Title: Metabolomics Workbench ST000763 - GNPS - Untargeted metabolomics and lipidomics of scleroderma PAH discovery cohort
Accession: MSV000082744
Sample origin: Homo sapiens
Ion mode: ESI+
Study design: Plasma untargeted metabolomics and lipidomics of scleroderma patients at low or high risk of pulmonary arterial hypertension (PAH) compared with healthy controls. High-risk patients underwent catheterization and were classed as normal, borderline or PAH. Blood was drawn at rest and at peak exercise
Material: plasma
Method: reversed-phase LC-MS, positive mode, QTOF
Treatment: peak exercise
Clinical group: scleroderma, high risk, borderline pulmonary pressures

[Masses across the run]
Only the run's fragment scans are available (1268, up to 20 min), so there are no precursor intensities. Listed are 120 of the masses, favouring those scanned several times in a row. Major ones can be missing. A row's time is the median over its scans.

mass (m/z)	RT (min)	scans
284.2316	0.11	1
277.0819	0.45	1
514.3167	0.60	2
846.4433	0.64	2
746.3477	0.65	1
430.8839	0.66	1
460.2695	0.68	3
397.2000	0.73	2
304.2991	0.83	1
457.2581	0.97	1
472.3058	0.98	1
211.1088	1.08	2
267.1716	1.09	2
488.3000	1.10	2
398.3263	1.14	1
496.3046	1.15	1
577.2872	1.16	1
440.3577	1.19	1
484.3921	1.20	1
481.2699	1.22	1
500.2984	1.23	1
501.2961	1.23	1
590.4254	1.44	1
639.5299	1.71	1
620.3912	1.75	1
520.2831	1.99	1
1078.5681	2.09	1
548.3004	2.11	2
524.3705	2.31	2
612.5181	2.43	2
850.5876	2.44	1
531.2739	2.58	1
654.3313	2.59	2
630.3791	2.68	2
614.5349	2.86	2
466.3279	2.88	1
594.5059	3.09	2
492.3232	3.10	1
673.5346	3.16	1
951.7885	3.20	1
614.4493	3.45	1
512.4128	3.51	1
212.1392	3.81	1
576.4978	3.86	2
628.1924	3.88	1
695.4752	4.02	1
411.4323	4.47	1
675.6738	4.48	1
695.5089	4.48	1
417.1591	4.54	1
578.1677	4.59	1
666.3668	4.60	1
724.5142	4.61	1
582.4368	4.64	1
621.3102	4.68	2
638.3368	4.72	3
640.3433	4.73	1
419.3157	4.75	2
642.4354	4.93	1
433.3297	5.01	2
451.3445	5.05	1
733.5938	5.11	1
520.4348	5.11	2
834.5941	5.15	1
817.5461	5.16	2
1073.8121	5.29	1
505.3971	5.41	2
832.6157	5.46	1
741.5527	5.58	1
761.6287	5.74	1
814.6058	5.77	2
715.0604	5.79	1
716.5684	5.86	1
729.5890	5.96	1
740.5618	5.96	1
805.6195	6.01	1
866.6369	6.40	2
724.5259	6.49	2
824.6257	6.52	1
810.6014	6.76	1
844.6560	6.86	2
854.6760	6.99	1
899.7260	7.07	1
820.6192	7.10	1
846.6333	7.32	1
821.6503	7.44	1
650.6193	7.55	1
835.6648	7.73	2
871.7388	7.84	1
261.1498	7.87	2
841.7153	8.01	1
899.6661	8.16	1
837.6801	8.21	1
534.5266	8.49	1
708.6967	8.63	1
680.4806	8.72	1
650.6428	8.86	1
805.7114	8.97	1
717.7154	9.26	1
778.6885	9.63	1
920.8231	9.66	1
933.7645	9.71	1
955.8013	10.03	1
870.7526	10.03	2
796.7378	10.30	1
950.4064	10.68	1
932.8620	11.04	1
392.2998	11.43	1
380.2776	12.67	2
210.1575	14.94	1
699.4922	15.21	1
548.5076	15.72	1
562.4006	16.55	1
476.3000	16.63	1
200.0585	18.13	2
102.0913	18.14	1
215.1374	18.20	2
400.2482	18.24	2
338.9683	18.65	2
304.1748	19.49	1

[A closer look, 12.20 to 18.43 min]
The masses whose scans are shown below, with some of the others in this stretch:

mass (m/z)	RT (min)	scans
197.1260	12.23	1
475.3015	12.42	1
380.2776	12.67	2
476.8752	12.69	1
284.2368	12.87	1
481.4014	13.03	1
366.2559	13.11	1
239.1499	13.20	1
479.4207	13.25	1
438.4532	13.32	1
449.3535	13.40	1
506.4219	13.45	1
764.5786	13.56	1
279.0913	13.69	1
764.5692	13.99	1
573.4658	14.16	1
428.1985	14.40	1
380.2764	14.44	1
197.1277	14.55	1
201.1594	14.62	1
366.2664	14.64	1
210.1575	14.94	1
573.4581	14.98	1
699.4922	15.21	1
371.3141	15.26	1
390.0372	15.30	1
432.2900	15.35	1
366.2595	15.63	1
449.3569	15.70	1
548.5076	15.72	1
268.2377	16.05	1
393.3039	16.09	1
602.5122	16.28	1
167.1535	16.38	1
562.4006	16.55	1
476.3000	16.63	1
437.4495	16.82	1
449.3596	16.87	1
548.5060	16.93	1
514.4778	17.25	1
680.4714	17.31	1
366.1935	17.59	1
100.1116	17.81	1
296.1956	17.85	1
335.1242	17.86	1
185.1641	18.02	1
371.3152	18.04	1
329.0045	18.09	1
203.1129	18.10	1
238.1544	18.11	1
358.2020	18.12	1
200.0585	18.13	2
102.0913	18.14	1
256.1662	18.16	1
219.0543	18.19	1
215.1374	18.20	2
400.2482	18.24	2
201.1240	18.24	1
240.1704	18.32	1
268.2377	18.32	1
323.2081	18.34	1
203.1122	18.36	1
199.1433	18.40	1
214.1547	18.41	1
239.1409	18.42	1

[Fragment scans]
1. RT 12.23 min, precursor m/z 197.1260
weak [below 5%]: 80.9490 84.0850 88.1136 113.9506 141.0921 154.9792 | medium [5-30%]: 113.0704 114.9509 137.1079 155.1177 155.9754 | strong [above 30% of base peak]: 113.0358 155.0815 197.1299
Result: C10H17N2O2+; most likely C10H16N2O2 as [M+H]+. No structure assigned. (p = 0.85).
Fragment ions: 113.0358 C4H5N2O2+ loss of C6H12; 113.0704 C5H9N2O+ loss of C5H8O; 137.1079 C8H13N2+ loss of C2H4O2; 141.0921 C8H13O2+ loss of C2H4N2; 155.0815 C7H11N2O2+ loss of C3H6; 155.1177 C8H15N2O+ loss of C2H2O; 197.1299 C10H17N2O2+ (precursor)

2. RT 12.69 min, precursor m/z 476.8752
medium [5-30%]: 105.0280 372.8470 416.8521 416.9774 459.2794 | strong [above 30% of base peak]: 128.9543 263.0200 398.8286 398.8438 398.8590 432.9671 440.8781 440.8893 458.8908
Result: Losses from the precursor: C6H6 to 398.8286.

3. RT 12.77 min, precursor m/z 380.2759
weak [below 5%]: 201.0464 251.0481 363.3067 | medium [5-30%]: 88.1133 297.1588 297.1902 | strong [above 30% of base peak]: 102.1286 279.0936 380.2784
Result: Low-mass fragments fit 102.1286 C6H16N+, 88.1133 C5H14N+.

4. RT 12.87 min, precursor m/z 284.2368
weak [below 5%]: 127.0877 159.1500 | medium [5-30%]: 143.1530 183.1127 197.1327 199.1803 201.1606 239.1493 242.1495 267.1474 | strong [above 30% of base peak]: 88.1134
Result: Candidate ion formulas, none certain: C20H30N+, score 0.25. Low-mass fragments fit 88.1134 C5H14N+.

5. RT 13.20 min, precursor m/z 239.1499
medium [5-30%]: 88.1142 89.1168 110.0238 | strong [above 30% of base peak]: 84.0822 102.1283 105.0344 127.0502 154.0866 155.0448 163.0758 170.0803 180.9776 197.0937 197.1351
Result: Low-mass fragments fit 127.0502 C5H7N2O2+, 110.0238 C5H4NO2+, 102.1283 C6H16N+.

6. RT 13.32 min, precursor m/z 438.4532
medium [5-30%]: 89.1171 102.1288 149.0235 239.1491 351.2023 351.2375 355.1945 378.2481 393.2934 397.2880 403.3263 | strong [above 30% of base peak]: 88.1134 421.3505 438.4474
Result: Low-mass fragments fit 102.1288 C6H16N+, 88.1134 C5H14N+.

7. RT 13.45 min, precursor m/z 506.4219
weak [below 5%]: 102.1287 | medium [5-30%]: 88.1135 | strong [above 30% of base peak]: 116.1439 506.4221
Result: Candidate ion formulas, none certain: C31H56NO4+, score 0.30. Low-mass fragments fit 116.1439 C7H18N+.

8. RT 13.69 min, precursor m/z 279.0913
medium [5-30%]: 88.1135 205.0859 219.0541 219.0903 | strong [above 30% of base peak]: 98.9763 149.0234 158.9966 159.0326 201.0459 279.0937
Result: Reads as metal adduct ion. (p = 0.56)

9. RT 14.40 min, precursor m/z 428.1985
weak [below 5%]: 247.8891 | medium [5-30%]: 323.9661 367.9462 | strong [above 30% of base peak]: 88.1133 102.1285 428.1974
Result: Candidate ion formulas, none certain: C24H31NO4P+, score 0.34. Low-mass fragments fit 102.1285 C6H16N+, 88.1133 C5H14N+.

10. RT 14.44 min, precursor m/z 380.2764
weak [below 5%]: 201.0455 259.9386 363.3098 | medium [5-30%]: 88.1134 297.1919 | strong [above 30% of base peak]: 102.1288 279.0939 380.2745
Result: Low-mass fragments fit 102.1288 C6H16N+, 88.1134 C5H14N+.

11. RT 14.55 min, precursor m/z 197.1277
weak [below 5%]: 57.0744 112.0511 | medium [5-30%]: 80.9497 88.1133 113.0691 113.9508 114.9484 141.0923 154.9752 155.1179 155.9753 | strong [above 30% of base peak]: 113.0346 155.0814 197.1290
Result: C10H17N2O2+; most likely C10H16N2O2 as [M+H]+. No structure assigned. A better scan would help confirm this. (p = 0.72).
Fragment ions: 88.1133 C5H14N+; 113.0346 C4H5N2O2+ loss of C6H12; 141.0923 C8H13O2+ loss of C2H4N2; 155.0814 C7H11N2O2+ loss of C3H6; 155.1179 C8H15N2O+ loss of C2H2O; 197.1290 C10H17N2O2+ (precursor)

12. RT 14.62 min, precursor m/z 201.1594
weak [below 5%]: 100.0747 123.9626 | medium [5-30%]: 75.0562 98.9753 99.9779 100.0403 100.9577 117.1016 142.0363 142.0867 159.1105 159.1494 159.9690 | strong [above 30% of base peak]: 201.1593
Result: Losses from the precursor: C2H2O to 159.1494, C3H9N to 142.0867. Low-mass fragments fit 117.1016 C5H13N2O+, 100.0403 C4H6NO2+, 75.0562 C2H7N2O+.

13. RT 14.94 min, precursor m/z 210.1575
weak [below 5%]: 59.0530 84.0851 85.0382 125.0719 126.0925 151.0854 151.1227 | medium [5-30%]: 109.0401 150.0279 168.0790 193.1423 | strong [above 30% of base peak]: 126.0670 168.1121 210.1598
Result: Losses from the precursor: C3H6 to 168.1121.

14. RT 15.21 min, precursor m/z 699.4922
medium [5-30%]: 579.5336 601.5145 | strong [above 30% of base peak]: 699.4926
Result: C37H73NaO8P+; most likely C37H73O8P as [M+Na]+. No structure assigned. A better scan would help confirm this. (p = 0.72).
Fragment ions: 579.5336 C35H72NaO4+; 601.5145 C37H70NaO4+ loss of H3PO4; 699.4926 C37H73NaO8P+ (precursor)

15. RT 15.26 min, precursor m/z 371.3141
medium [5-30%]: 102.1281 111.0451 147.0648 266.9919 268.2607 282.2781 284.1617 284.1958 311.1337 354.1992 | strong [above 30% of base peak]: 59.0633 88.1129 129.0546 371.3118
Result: Ion formula probably C22H43O4+. A better scan would help confirm this.

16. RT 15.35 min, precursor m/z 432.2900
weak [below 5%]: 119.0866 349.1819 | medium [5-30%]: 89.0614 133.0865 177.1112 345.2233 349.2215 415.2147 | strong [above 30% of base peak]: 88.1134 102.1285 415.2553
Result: Low-mass fragments fit 102.1285 C6H16N+, 88.1134 C5H14N+.

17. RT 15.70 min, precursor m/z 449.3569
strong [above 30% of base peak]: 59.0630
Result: Ion formula probably C26H50NaO4+. Another ion of the same compound would help confirm this.

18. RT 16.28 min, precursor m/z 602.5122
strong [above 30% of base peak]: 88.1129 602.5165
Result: Candidate ion formulas, none certain: C38H68NO4+, score 0.61. Low-mass fragments fit 88.1129 C5H14N+.

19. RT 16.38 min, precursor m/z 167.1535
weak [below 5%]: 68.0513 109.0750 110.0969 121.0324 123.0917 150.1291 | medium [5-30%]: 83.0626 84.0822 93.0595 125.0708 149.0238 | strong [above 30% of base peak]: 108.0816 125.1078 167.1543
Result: Ion formula probably C10H19N2+. The call may need more than this one scan. (p = 0.61).
Fragment ions: 108.0816 C7H10N+ loss of C3H9N; 110.0969 C7H12N+ loss of C3H7N; 123.0917 C7H11N2+ loss of C3H8; 125.1078 C7H13N2+ loss of C3H6; 150.1291 C10H16N+ loss of NH3; 167.1543 C10H19N2+ (precursor)

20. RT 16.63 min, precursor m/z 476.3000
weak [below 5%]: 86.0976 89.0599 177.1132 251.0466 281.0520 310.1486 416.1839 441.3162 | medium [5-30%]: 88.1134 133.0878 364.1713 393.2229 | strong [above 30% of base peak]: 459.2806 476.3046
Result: Low-mass fragments fit 89.0599 C4H9O2+, 86.0976 C5H12N+.

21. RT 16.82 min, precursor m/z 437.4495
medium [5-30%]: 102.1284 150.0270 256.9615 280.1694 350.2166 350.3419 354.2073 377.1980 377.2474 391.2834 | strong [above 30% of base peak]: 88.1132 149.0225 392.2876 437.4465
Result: Low-mass fragments fit 102.1284 C6H16N+, 88.1132 C5H14N+.

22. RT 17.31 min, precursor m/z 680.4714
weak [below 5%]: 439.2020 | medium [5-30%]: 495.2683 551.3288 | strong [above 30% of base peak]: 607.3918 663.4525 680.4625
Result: Candidate ion formulas, none certain: C35H70NO9S+, score 0.10.

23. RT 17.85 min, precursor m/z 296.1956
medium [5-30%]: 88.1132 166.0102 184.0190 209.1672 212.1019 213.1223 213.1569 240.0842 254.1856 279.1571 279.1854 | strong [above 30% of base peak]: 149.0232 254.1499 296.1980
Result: Losses from the precursor: C2H2O to 254.1856, C3H6 to 254.1499. Low-mass fragments fit 88.1132 C5H14N+.

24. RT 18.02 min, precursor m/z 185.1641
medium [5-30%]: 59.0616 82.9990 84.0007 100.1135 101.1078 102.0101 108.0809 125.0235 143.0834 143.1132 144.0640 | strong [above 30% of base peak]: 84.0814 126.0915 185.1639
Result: Ion formula probably C10H21N2O+. A better scan would help confirm this. (p = 0.78).
Fragment ions: 59.0616 C2H7N2+; 84.0814 C5H10N+; 101.1078 C5H13N2+ loss of C5H8O; 108.0809 C7H10N+; 126.0915 C7H12NO+ loss of C3H9N; 185.1639 C10H21N2O+ (precursor)

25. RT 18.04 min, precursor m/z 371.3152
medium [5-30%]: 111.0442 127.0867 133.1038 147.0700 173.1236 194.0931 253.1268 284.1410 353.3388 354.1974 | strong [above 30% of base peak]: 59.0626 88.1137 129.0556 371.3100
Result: Ion formula probably C22H43O4+. A better scan would help confirm this.

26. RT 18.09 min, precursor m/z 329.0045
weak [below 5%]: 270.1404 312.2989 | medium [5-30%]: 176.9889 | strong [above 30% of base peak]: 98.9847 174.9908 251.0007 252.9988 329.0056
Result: Ion formula probably C9H19Cl3O4P+. What was isolated is the M+2 isotope of that ion.

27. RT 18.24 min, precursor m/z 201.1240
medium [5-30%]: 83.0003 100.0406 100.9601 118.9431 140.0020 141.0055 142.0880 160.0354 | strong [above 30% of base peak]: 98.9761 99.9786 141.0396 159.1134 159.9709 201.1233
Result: Losses from the precursor: C2H2O to 159.1134. Low-mass fragments fit 100.0406 C4H6NO2+.

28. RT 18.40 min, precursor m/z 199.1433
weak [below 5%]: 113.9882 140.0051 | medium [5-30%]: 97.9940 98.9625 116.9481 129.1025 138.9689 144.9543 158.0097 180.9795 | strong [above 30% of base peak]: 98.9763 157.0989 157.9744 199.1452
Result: Ion formula probably C10H19N2O2+. The call may need more than this one scan. Some main peaks are unassigned, so the spectrum may be mixed.

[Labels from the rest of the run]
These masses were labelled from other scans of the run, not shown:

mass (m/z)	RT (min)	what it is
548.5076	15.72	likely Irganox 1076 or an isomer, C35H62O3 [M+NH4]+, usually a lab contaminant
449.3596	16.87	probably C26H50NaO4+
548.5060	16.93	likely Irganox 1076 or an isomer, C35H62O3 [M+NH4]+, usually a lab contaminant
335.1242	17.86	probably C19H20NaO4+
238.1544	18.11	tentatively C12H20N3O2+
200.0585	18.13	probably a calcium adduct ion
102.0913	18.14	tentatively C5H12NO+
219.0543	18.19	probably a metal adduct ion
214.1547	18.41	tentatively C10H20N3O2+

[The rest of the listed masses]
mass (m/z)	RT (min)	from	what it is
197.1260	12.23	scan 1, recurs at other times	probably C10H16N2O2 [M+H]+ (perhaps background, or a peak's tail)
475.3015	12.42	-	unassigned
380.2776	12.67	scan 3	unassigned
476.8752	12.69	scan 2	unassigned
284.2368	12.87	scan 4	unassigned
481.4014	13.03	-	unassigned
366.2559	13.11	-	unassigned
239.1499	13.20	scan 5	unassigned
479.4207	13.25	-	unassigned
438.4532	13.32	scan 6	unassigned
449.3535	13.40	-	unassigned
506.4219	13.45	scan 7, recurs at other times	unassigned (perhaps background, or a peak's tail)
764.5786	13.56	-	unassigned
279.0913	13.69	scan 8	probably a metal adduct ion
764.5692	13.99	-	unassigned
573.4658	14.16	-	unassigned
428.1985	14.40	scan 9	unassigned
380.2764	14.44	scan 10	unassigned
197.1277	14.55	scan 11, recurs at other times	probably C10H16N2O2 [M+H]+ (perhaps background, or a peak's tail)
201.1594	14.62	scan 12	unassigned
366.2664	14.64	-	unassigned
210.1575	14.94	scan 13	unassigned
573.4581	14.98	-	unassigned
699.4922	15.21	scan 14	probably C37H73O8P [M+Na]+
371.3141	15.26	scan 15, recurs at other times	tentatively C22H43O4+ (perhaps background, or a peak's tail)
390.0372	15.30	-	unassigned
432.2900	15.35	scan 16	unassigned
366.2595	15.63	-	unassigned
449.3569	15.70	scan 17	tentatively C26H50NaO4+
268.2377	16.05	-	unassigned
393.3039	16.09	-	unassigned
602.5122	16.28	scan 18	unassigned
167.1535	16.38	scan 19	tentatively C10H19N2+
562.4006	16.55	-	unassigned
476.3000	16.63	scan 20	unassigned
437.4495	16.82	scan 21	unassigned
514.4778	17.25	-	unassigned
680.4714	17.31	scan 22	unassigned
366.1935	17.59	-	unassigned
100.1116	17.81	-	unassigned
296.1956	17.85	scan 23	unassigned
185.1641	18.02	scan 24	tentatively C10H21N2O+
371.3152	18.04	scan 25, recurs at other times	tentatively C22H43O4+ (perhaps background, or a peak's tail)
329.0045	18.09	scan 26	perhaps an isotope peak of C9H19Cl3O4P+
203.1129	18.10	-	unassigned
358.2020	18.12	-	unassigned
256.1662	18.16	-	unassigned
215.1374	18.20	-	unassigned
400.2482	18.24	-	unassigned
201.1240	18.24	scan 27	unassigned
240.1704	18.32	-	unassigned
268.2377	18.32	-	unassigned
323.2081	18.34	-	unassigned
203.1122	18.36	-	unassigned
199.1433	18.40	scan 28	tentatively C10H19N2O2+ (the spectrum may be mixed)
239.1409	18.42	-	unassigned